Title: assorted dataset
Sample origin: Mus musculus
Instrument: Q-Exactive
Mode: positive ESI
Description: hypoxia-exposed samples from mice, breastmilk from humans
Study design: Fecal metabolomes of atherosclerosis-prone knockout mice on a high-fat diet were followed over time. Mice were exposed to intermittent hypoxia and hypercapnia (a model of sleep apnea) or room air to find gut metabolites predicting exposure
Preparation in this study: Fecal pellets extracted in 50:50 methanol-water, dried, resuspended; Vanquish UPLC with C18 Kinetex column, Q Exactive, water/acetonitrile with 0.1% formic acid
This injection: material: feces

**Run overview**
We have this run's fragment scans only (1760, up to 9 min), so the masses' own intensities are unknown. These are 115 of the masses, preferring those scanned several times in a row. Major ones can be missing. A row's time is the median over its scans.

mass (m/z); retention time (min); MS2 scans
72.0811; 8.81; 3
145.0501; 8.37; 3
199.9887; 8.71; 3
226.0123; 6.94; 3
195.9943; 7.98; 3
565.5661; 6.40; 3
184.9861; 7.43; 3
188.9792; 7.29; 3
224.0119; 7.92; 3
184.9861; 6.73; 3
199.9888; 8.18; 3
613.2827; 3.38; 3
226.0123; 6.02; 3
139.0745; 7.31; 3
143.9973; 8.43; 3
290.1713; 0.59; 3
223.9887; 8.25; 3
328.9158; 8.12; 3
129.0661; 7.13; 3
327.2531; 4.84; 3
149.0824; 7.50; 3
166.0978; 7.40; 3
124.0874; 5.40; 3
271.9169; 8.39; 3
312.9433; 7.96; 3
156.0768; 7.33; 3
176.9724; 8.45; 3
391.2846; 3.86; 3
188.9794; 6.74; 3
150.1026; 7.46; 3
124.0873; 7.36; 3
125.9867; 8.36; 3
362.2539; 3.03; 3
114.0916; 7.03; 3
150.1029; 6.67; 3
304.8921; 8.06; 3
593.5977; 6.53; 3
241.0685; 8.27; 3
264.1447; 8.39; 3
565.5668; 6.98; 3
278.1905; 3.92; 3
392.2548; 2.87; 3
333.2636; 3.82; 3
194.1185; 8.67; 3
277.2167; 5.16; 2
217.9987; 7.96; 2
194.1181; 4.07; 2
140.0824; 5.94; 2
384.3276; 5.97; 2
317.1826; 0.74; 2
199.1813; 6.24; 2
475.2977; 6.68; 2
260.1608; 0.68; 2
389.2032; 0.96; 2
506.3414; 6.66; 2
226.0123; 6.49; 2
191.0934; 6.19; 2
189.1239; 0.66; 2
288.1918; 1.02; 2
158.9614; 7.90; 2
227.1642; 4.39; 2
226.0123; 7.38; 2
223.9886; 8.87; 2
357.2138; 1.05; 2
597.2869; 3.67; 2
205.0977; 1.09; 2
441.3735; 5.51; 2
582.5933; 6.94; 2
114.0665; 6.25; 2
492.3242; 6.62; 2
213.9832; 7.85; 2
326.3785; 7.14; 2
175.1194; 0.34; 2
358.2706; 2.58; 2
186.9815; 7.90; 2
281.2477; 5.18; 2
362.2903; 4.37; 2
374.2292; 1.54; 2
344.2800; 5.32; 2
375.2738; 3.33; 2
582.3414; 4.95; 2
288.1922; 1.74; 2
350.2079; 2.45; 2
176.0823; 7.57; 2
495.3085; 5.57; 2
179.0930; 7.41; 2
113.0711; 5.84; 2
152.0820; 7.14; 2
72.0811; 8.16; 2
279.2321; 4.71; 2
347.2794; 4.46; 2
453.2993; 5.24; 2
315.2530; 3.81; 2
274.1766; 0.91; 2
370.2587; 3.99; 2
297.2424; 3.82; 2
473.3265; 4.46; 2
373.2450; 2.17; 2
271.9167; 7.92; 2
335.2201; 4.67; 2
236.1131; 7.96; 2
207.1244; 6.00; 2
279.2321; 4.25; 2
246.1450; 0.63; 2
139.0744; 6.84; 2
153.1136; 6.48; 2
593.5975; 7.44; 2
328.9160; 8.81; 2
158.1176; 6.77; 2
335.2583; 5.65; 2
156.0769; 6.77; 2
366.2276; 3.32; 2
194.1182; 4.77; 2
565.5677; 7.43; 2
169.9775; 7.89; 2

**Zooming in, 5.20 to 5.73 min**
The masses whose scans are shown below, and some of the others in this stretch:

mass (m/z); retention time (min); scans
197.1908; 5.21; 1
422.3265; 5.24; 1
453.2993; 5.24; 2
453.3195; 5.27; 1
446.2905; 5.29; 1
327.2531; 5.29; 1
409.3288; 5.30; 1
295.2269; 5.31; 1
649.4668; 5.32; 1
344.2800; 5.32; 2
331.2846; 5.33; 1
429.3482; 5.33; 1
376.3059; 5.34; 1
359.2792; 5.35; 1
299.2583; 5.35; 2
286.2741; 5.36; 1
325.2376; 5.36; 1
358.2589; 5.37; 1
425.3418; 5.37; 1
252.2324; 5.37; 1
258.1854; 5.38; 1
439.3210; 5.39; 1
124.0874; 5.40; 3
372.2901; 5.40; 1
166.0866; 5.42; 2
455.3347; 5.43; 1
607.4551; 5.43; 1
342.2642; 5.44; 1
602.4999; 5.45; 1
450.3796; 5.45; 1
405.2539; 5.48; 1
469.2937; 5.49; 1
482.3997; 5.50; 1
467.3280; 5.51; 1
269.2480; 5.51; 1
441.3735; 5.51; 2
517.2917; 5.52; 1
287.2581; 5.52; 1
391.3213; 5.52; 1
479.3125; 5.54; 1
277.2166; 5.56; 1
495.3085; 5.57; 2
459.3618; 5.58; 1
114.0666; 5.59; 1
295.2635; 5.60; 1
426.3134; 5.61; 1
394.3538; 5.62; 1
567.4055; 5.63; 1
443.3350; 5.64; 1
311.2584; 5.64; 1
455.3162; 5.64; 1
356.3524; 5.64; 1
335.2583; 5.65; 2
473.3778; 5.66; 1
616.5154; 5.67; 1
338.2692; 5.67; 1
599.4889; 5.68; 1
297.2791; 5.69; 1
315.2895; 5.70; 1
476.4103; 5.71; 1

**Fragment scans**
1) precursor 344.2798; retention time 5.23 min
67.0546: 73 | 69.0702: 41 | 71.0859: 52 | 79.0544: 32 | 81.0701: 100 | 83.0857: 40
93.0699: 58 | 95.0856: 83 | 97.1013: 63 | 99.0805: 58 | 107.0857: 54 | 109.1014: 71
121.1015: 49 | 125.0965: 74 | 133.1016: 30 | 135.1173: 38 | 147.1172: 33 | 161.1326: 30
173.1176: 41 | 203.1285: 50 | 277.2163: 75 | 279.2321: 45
Composition C19H38NO4+; not identified further. Class: Fatty Acyls.
Peaks: 279.2321 C18H31O2+ | 277.2163 C18H29O2+ | 203.1285 C10H19O4+ | 173.1176 C9H17O3+ | 161.1326 C12H17+ | 147.1172 C11H15+ | 135.1173 C10H15+ | 133.1016 C10H13+ | 125.0965 C8H13O+ | 121.1015 C9H13+ | 109.1014 C8H13+ | 107.0857 C8H11+ | 99.0805 C6H11O+ | 97.1013 C7H13+ | 95.0856 C7H11+ | 93.0699 C7H9+ | 83.0857 C6H11+ | 81.0701 C6H9+ | 79.0544 C6H7+ | 71.0859 C5H11+ | 69.0702 C5H9+ | 67.0546 C5H7+

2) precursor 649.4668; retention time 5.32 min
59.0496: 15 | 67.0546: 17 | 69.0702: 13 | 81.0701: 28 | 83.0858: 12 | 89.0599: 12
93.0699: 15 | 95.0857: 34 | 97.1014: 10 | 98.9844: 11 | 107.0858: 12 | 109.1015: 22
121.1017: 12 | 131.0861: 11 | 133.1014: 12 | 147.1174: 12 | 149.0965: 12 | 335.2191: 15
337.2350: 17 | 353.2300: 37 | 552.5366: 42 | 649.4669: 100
Small ions: 149.0965 C10H13O+, 147.1174 C11H15+, 133.1014 C10H13+, 131.0861 C10H11+, 121.1017 C9H13+, 109.1015 C8H13+, 107.0858 C8H11+, 97.1014 C7H13+, 95.0857 C7H11+, 93.0699 C7H9+, 89.0599 C4H9O2+, 83.0858 C6H11+, 81.0701 C6H9+, 69.0702 C5H9+, 67.0546 C5H7+, 59.0496 C3H7O+. Often a marker: 89.0599 (polyethylene glycol unit); isomers are possible.

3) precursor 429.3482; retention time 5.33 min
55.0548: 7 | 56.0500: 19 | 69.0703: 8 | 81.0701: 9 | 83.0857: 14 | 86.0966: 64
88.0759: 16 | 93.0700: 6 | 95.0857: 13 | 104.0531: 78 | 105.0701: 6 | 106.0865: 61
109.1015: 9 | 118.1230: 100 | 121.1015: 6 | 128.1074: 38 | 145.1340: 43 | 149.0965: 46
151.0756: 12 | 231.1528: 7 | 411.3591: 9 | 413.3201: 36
Small ions: 151.0756 C9H11O2+, 149.0965 C10H13O+, 145.1340 C7H17N2O+, 128.1074 C7H14NO+, 121.1015 C9H13+, 118.1230 C6H16NO+, 109.1015 C8H13+, 106.0865 C4H12NO2+, 105.0701 C8H9+, 95.0857 C7H11+, 93.0700 C7H9+, 88.0759 C4H10NO+, 86.0966 C5H12N+, 83.0857 C6H11+, 81.0701 C6H9+, 69.0703 C5H9+, 56.0500 C3H6N+, 55.0548 C4H7+. Often a marker: 86.0966 (leucine or isoleucine immonium); isomers are possible.

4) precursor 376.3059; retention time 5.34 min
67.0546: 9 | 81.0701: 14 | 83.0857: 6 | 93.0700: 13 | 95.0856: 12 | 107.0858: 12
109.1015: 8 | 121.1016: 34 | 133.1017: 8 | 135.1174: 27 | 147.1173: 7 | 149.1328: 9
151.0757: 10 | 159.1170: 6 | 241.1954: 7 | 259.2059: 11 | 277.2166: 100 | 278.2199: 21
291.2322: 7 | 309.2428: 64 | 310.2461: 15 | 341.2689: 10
Likely formula C20H38O5 ([M+NH4]+, ion C20H42NO5+). Class: Fatty Acyls.
Peaks: 341.2689 C20H37O4+ | 309.2428 C19H33O3+ | 291.2322 C19H31O2+ | 277.2166 C18H29O2+ | 259.2059 C18H27O+ | 159.1170 C12H15+ | 151.0757 C9H11O2+ | 149.1328 C11H17+ | 147.1173 C11H15+ | 135.1174 C10H15+ | 133.1017 C10H13+ | 121.1016 C9H13+ | 109.1015 C8H13+ | 107.0858 C8H11+ | 95.0856 C7H11+ | 93.0700 C7H9+ | 83.0857 C6H11+ | 81.0701 C6H9+ | 67.0546 C5H7+

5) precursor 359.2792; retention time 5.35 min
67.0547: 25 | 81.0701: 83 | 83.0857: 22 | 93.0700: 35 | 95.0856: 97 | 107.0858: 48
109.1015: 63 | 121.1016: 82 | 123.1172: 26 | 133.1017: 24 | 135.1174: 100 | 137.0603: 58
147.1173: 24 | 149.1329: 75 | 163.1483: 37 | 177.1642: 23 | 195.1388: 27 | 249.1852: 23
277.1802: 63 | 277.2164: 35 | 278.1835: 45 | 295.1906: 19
Appears at about the same time as scan 4, and together they fit one molecule, C20H38O5, as [M+NH4]+ there and [M+H]+ here. That would make the ion C20H39O5+.
Peaks: 277.2164 C18H29O2+ | 195.1388 C12H19O2+ | 177.1642 C13H21+ | 163.1483 C12H19+ | 149.1329 C11H17+ | 147.1173 C11H15+ | 137.0603 C8H9O2+ | 135.1174 C10H15+ | 133.1017 C10H13+ | 123.1172 C9H15+ | 121.1016 C9H13+ | 109.1015 C8H13+ | 107.0858 C8H11+ | 95.0856 C7H11+ | 93.0700 C7H9+ | 83.0857 C6H11+ | 81.0701 C6H9+ | 67.0547 C5H7+

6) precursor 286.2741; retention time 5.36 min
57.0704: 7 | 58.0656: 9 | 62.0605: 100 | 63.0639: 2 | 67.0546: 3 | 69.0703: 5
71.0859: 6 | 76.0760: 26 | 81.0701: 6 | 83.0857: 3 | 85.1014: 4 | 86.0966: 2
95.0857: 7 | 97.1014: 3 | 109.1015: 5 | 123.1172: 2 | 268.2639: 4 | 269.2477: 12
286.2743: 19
Lipid: NAE 15:0 (C17H35NO2, [M+H]+). Branching and the place of the chain on the backbone are not determined.
Peaks: 286.2743 precursor | 269.2477 C17H33O2+ | 109.1015 C8H13+ | 95.0857 C7H11+ | 85.1014 C6H13+ | 81.0701 C6H9+ | 76.0760 C3H10NO+ | 71.0859 C5H11+ | 69.0703 C5H9+ | 62.0605 C2H8NO+ | 58.0656 C3H8N+ | 57.0704 C4H9+

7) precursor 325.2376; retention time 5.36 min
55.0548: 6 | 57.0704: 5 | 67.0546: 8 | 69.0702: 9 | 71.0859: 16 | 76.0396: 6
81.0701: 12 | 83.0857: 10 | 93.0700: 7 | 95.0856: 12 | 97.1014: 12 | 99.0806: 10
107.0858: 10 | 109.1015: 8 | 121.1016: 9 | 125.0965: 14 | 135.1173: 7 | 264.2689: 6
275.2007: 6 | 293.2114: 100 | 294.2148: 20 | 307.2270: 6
Composition C19H33O4+; not identified further. Class: Fatty Acyls.
Peaks: 307.2270 C19H31O3+ | 293.2114 C18H29O3+ | 275.2007 C18H27O2+ | 135.1173 C10H15+ | 125.0965 C8H13O+ | 121.1016 C9H13+ | 109.1015 C8H13+ | 107.0858 C8H11+ | 99.0806 C6H11O+ | 97.1014 C7H13+ | 95.0856 C7H11+ | 93.0700 C7H9+ | 83.0857 C6H11+ | 81.0701 C6H9+ | 71.0859 C5H11+ | 69.0702 C5H9+ | 67.0546 C5H7+ | 57.0704 C4H9+ | 55.0548 C4H7+

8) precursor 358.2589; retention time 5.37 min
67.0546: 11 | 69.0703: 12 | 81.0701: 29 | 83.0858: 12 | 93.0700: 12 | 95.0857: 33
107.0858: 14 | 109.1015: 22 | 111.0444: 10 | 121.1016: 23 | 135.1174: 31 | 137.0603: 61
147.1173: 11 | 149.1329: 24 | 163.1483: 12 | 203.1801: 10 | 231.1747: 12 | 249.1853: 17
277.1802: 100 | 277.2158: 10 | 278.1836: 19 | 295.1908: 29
Likely formula C19H32O5 ([M+NH4]+, ion C19H36NO5+).
Structure candidates for C19H32O5 [M+NH4]+, most likely first: COC(=O)CCCCCCCCCCC1(OC)OC(=O)C(C)=C1C 38% | something else 62%
Peaks: 295.1908 C17H27O4+ | 277.1802 C17H25O3+ | 249.1853 C16H25O2+ | 231.1747 C16H23O+ | 163.1483 C12H19+ | 149.1329 C11H17+ | 147.1173 C11H15+ | 137.0603 C8H9O2+ | 135.1174 C10H15+ | 121.1016 C9H13+ | 111.0444 C6H7O2+ | 109.1015 C8H13+ | 107.0858 C8H11+ | 95.0857 C7H11+ | 93.0700 C7H9+ | 83.0858 C6H11+ | 81.0701 C6H9+ | 69.0703 C5H9+ | 67.0546 C5H7+

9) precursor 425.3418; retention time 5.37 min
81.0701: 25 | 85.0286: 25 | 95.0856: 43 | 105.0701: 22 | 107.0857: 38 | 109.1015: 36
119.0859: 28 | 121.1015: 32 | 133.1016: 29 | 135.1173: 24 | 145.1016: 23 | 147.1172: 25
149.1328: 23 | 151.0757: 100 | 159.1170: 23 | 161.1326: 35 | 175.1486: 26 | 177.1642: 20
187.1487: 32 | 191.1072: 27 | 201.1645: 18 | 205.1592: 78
Composition C29H45O2+; not identified further.
Structure candidates for C29H44O2 [M+H]+, most likely first: CC1(C)CCC2=C(C1)C1CCC3C4(C)CCC(=O)C(C)(C)C4CCC3(C)C1(C)CC2=O (in silico) 11% | alpha-Tocotrienol, CC(C)=CCCC(C)=CCCC(C)=CCCC1(C)CCc2c(C)c(O)c(C)c(C)c2O1 9% | something else 80%
Peaks: 205.1592 C14H21O+ | 201.1645 C15H21+ | 191.1072 C12H15O2+ | 187.1487 C14H19+ | 177.1642 C13H21+ | 175.1486 C13H19+ | 161.1326 C12H17+ | 159.1170 C12H15+ | 151.0757 C9H11O2+ | 149.1328 C11H17+ | 147.1172 C11H15+ | 145.1016 C11H13+ | 135.1173 C10H15+ | 133.1016 C10H13+ | 121.1015 C9H13+ | 119.0859 C9H11+ | 109.1015 C8H13+ | 107.0857 C8H11+ | 105.0701 C8H9+ | 95.0856 C7H11+ | 85.0286 C4H5O2+ | 81.0701 C6H9+

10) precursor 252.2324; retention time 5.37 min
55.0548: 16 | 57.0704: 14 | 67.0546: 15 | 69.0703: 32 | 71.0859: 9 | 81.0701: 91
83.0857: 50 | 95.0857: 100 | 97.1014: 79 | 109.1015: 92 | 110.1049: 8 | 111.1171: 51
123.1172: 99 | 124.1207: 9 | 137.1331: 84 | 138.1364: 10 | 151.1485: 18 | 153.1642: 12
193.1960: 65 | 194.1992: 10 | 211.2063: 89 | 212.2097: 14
Composition C16H30NO+; not identified further.
Peaks: 211.2063 C14H27O+ | 193.1960 C14H25+ | 153.1642 C11H21+ | 151.1485 C11H19+ | 137.1331 C10H17+ | 123.1172 C9H15+ | 111.1171 C8H15+ | 109.1015 C8H13+ | 97.1014 C7H13+ | 95.0857 C7H11+ | 83.0857 C6H11+ | 81.0701 C6H9+ | 71.0859 C5H11+ | 69.0703 C5H9+ | 67.0546 C5H7+ | 57.0704 C4H9+ | 55.0548 C4H7+

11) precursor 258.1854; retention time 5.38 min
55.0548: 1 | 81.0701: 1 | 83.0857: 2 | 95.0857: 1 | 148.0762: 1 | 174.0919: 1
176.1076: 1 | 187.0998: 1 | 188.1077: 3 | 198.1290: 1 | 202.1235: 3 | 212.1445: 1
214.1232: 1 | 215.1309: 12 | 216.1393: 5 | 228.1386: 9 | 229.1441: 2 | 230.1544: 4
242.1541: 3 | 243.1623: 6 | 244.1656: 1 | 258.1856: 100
Composition C17H24NO+; not identified further.
Peaks: 258.1856 precursor | 243.1623 C16H21NO+• | 242.1541 C16H20NO+ | 230.1544 C15H20NO+ | 228.1386 C15H18NO+ | 216.1393 C14H18NO+ | 215.1309 C14H17NO+• | 214.1232 C14H16NO+ | 212.1445 C15H18N+ | 202.1235 C13H16NO+ | 198.1290 C14H16N+ | 188.1077 C12H14NO+ | 176.1076 C11H14NO+ | 174.0919 C11H12NO+ | 148.0762 C9H10NO+ | 95.0857 C7H11+ | 83.0857 C6H11+ | 81.0701 C6H9+ | 55.0548 C4H7+

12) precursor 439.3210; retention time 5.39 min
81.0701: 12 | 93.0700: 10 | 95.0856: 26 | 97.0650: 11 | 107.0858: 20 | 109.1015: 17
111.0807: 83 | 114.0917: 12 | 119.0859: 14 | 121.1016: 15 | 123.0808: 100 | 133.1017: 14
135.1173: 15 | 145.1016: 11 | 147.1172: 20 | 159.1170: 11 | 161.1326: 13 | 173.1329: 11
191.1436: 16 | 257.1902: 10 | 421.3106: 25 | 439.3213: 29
Composition C29H43O3+; not identified further.
Peaks: 439.3213 precursor | 421.3106 C29H41O2+ | 257.1902 C18H25O+ | 191.1436 C13H19O+ | 173.1329 C13H17+ | 161.1326 C12H17+ | 159.1170 C12H15+ | 147.1172 C11H15+ | 145.1016 C11H13+ | 135.1173 C10H15+ | 133.1017 C10H13+ | 123.0808 C8H11O+ | 121.1016 C9H13+ | 119.0859 C9H11+ | 111.0807 C7H11O+ | 109.1015 C8H13+ | 107.0858 C8H11+ | 97.0650 C6H9O+ | 95.0856 C7H11+ | 93.0700 C7H9+ | 81.0701 C6H9+

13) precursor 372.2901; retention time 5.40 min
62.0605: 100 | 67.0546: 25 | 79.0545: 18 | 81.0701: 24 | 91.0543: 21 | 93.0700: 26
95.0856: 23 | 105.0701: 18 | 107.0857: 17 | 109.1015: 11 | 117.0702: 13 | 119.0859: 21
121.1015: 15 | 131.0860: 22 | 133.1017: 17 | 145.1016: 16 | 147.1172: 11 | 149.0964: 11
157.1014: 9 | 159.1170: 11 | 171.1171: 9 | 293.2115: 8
Level 3: NAE 22:6 | C24H37NO2 | [M+H]+. The chain is known only by its carbons and double bonds.
Peaks: 171.1171 C13H15+ | 159.1170 C12H15+ | 157.1014 C12H13+ | 149.0964 C10H13O+ | 147.1172 C11H15+ | 145.1016 C11H13+ | 133.1017 C10H13+ | 131.0860 C10H11+ | 121.1015 C9H13+ | 119.0859 C9H11+ | 117.0702 C9H9+ | 109.1015 C8H13+ | 107.0857 C8H11+ | 105.0701 C8H9+ | 95.0856 C7H11+ | 93.0700 C7H9+ | 91.0543 C7H7+ | 81.0701 C6H9+ | 79.0545 C6H7+ | 67.0546 C5H7+ | 62.0605 C2H8NO+

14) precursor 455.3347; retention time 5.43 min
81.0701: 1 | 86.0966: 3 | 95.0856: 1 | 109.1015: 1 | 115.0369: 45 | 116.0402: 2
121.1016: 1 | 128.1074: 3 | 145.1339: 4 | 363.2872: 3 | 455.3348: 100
Likely formula C24H48O6 ([M+Na]+, ion C24H48NaO6+).
Peaks: 455.3348 precursor | 363.2872 C21H40NaO3+ | 115.0369 C3H8NaO3+

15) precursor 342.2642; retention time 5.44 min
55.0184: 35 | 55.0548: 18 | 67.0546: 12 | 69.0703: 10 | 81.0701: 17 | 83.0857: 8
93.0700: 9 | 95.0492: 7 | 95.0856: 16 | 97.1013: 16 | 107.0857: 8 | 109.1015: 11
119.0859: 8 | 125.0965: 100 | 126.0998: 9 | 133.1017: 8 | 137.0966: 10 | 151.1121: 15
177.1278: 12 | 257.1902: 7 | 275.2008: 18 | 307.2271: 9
Composition C19H36NO4+; not identified further.
Peaks: 307.2271 C19H31O3+ | 275.2008 C18H27O2+ | 257.1902 C18H25O+ | 177.1278 C12H17O+ | 151.1121 C10H15O+ | 137.0966 C9H13O+ | 133.1017 C10H13+ | 125.0965 C8H13O+ | 119.0859 C9H11+ | 109.1015 C8H13+ | 107.0857 C8H11+ | 97.1013 C7H13+ | 95.0856 C7H11+ | 95.0492 C6H7O+ | 93.0700 C7H9+ | 83.0857 C6H11+ | 81.0701 C6H9+ | 69.0703 C5H9+ | 67.0546 C5H7+ | 55.0548 C4H7+ | 55.0184 C3H3O+

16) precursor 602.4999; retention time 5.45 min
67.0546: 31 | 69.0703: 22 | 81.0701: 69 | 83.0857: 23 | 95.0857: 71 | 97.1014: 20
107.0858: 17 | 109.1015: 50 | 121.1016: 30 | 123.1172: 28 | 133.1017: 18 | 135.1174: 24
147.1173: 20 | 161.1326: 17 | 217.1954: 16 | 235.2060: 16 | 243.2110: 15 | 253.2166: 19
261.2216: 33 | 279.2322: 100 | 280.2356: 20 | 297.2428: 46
Composition C34H68NO7+; not identified further.
Peaks: 297.2428 C18H33O3+ | 279.2322 C18H31O2+ | 261.2216 C18H29O+ | 253.2166 C16H29O2+ | 243.2110 C18H27+ | 235.2060 C16H27O+ | 217.1954 C16H25+ | 161.1326 C12H17+ | 147.1173 C11H15+ | 135.1174 C10H15+ | 133.1017 C10H13+ | 123.1172 C9H15+ | 121.1016 C9H13+ | 109.1015 C8H13+ | 107.0858 C8H11+ | 97.1014 C7H13+ | 95.0857 C7H11+ | 83.0857 C6H11+ | 81.0701 C6H9+ | 69.0703 C5H9+ | 67.0546 C5H7+

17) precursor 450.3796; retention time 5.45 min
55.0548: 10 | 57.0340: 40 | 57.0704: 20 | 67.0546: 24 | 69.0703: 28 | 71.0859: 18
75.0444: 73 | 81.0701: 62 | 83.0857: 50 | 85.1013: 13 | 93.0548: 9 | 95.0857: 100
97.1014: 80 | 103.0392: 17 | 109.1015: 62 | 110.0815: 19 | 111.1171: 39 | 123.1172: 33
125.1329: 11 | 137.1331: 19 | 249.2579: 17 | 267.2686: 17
Comes out with scan 14, and the two masses fit one molecule, C24H48O6, as [M+Na]+ there and [M+NH4]+ here. That would make the ion C24H52NO6+.
Peaks: 137.1331 C10H17+ | 125.1329 C9H17+ | 123.1172 C9H15+ | 111.1171 C8H15+ | 109.1015 C8H13+ | 103.0392 C4H7O3+ | 97.1014 C7H13+ | 95.0857 C7H11+ | 93.0548 C3H9O3+ | 85.1013 C6H13+ | 83.0857 C6H11+ | 81.0701 C6H9+ | 75.0444 C3H7O2+ | 71.0859 C5H11+ | 69.0703 C5H9+ | 67.0546 C5H7+ | 57.0704 C4H9+ | 57.0340 C3H5O+ | 55.0548 C4H7+

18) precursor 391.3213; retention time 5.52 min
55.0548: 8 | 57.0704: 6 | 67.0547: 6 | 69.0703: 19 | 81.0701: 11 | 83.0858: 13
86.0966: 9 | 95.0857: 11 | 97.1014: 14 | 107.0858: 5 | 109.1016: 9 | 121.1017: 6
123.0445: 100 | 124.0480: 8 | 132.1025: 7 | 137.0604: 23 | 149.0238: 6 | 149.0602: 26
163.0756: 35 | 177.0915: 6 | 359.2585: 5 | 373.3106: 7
Likely formula C25H42O3 ([M+H]+, ion C25H43O3+).
Peaks: 373.3106 C25H41O2+ | 177.0915 C11H13O2+ | 163.0756 C10H11O2+ | 149.0602 C9H9O2+ | 137.0604 C8H9O2+ | 123.0445 C7H7O2+ | 121.1017 C9H13+ | 109.1016 C8H13+ | 107.0858 C8H11+ | 97.1014 C7H13+ | 95.0857 C7H11+ | 83.0858 C6H11+ | 81.0701 C6H9+ | 69.0703 C5H9+ | 67.0547 C5H7+ | 57.0704 C4H9+ | 55.0548 C4H7+

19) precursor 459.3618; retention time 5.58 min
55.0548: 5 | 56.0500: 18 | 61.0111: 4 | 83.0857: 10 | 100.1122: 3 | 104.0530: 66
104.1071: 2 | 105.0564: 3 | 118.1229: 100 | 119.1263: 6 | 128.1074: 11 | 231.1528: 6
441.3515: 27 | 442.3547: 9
Likely formula C25H50N2O3S ([M+H]+, ion C25H51N2O3S+). Class: Carboxylic acids and derivatives.
Structure candidates for C25H50N2O3S [M+H]+, most likely first: CCCCCCCCCCCCCC(=O)NC(CCSC)C(=O)NC(CO)CC(C)C (in silico) 10% | something else 90%
Peaks: 441.3515 C25H49N2O2S+ | 231.1528 C11H23N2OS+ | 128.1074 C7H14NO+ | 118.1229 C6H16NO+ | 104.0530 C4H10NS+ | 83.0857 C6H11+ | 61.0111 C2H5S+ | 56.0500 C3H6N+ | 55.0548 C4H7+

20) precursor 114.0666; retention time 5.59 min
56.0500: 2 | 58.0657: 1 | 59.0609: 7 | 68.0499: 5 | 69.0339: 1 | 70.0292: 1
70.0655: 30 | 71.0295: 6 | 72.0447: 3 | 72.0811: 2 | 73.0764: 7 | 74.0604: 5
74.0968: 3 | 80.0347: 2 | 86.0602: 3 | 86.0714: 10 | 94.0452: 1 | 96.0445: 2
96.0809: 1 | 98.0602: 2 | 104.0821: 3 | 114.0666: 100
Tentative composition C4H8N3O+.

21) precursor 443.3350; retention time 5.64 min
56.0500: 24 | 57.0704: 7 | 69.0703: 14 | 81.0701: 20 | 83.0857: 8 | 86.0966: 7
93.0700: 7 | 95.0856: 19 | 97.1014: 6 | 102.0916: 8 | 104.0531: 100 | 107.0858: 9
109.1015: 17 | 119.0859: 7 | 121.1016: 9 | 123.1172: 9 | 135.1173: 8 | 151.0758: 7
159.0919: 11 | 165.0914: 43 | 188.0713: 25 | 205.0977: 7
Small ions: 165.0914 C10H13O2+, 159.0919 C10H11N2+, 151.0758 C9H11O2+, 135.1173 C10H15+, 123.1172 C9H15+, 121.1016 C9H13+, 119.0859 C9H11+, 109.1015 C8H13+, 107.0858 C8H11+, 102.0916 C5H12NO+, 97.1014 C7H13+, 95.0856 C7H11+, 93.0700 C7H9+, 86.0966 C5H12N+, 83.0857 C6H11+, 81.0701 C6H9+, 69.0703 C5H9+, 57.0704 C4H9+, 56.0500 C3H6N+.

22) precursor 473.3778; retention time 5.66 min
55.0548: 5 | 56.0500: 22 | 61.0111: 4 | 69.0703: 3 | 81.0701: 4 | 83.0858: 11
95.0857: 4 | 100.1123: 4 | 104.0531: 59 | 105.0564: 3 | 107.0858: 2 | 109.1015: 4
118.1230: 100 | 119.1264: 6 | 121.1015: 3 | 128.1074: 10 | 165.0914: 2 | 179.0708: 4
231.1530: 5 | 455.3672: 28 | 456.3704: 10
Ranked ion formulas (unconfirmed): C26H53N2O3S+ 0.64. Top candidate: [M+H]+ of C26H52N2O3S. If C26H53N2O3S+: fragment formulas: 455.3672 C26H51N2O2S+, 231.1530 C11H23N2OS+, 128.1074 C7H14NO+, 118.1230 C6H16NO+, 104.0531 C4H10NS+, 95.0857 C7H11+, 83.0858 C6H11+, 81.0701 C6H9+, 61.0111 C2H5S+, 56.0500 C3H6N+, 55.0548 C4H7+. Losses from the precursor: H2O to 455.3672.

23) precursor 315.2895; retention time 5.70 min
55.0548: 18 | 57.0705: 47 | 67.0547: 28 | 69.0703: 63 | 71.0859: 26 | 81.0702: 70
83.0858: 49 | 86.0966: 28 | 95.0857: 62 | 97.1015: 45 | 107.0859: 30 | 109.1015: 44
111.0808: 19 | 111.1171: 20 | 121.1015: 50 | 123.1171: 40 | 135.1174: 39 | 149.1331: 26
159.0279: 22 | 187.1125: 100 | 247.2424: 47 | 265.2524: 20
Small ions: 111.1171 C8H15+, 111.0808 C7H11O+, 109.1015 C8H13+, 107.0859 C8H11+, 97.1015 C7H13+, 95.0857 C7H11+, 86.0966 C5H12N+, 83.0858 C6H11+, 81.0702 C6H9+, 71.0859 C5H11+, 69.0703 C5H9+, 67.0547 C5H7+, 57.0705 C4H9+, 55.0548 C4H7+. Often a marker: 86.0966 (leucine or isoleucine immonium); isomers are possible.

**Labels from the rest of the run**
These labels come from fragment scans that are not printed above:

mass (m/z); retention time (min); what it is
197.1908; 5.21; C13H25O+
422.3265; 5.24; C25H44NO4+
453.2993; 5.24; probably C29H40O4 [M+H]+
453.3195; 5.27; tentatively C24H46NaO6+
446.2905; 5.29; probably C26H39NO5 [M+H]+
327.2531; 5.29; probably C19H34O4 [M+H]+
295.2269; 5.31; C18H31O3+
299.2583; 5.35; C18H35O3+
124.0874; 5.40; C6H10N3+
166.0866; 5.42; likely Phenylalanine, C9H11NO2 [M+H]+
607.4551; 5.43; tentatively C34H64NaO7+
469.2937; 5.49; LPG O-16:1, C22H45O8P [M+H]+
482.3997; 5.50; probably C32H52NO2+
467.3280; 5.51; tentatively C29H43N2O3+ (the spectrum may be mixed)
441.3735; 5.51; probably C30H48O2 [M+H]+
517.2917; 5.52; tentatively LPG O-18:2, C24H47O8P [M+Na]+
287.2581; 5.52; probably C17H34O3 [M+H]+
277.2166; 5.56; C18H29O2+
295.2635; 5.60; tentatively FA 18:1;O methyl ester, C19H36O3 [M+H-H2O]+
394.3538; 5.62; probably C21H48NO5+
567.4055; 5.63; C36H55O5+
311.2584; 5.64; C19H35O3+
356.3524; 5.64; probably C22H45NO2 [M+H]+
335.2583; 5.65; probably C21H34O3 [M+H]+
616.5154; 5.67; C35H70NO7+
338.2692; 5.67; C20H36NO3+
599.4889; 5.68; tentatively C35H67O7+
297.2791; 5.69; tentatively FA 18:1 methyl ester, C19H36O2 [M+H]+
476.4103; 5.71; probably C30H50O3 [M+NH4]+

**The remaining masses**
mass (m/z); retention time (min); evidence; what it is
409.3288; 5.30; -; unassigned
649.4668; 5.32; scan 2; unassigned
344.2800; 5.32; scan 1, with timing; probably [M+NH4]+ of the molecule that gives 327.2531 (C19H34O4)
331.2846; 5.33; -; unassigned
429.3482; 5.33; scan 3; unassigned
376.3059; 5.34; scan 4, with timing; probably [M+NH4]+ of the molecule that gives 359.2792 (C20H38O5)
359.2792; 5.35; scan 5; probably C20H38O5 [M+H]+
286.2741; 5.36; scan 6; NAE 15:0, C17H35NO2 [M+H]+
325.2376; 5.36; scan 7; C19H33O4+
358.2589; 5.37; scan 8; probably C19H32O5 [M+NH4]+
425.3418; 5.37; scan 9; C29H45O2+
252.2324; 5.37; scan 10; C16H30NO+
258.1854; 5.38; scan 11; C17H24NO+
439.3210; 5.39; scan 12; C29H43O3+
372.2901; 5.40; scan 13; NAE 22:6, C24H37NO2 [M+H]+
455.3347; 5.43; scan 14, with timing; probably [M+Na]+ of the molecule that gives 450.3796 (C24H48O6)
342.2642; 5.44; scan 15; C19H36NO4+
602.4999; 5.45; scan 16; C34H68NO7+
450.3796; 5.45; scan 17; probably C24H48O6 [M+NH4]+
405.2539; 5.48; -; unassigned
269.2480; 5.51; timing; probably [M+H-H2O]+ of the molecule that gives 287.2581 (C17H34O3)
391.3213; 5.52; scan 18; probably C25H42O3 [M+H]+
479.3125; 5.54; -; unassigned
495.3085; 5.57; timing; probably [M+H]+ of the molecule that gives 517.2917 (tentatively LPG O-18:2)
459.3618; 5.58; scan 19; probably C25H50N2O3S [M+H]+
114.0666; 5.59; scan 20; tentatively C4H8N3O+
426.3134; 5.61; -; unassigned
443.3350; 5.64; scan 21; unassigned
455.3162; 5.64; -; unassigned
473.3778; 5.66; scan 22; unassigned
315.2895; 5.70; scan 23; unassigned

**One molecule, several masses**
- At 5.29 min, 2 masses probably come from one molecule, C19H34O4: 327.2531 [M+H]+ and 344.2800 [M+NH4]+.
- At 5.35 min, 2 masses probably come from one molecule, C20H38O5: 359.2792 [M+H]+ and 376.3059 [M+NH4]+.
- At 5.45 min, 2 masses probably come from one molecule, C24H48O6: 450.3796 [M+NH4]+ and 455.3347 [M+Na]+.
- At 5.52 min, 2 masses probably come from one molecule, tentatively LPG O-18:2 (C24H47O8P): 517.2917 [M+Na]+ and 495.3085 [M+H]+.
- At 5.52 min, 2 masses probably come from one molecule, C17H34O3: 287.2581 [M+H]+ and 269.2480 [M+H-H2O]+.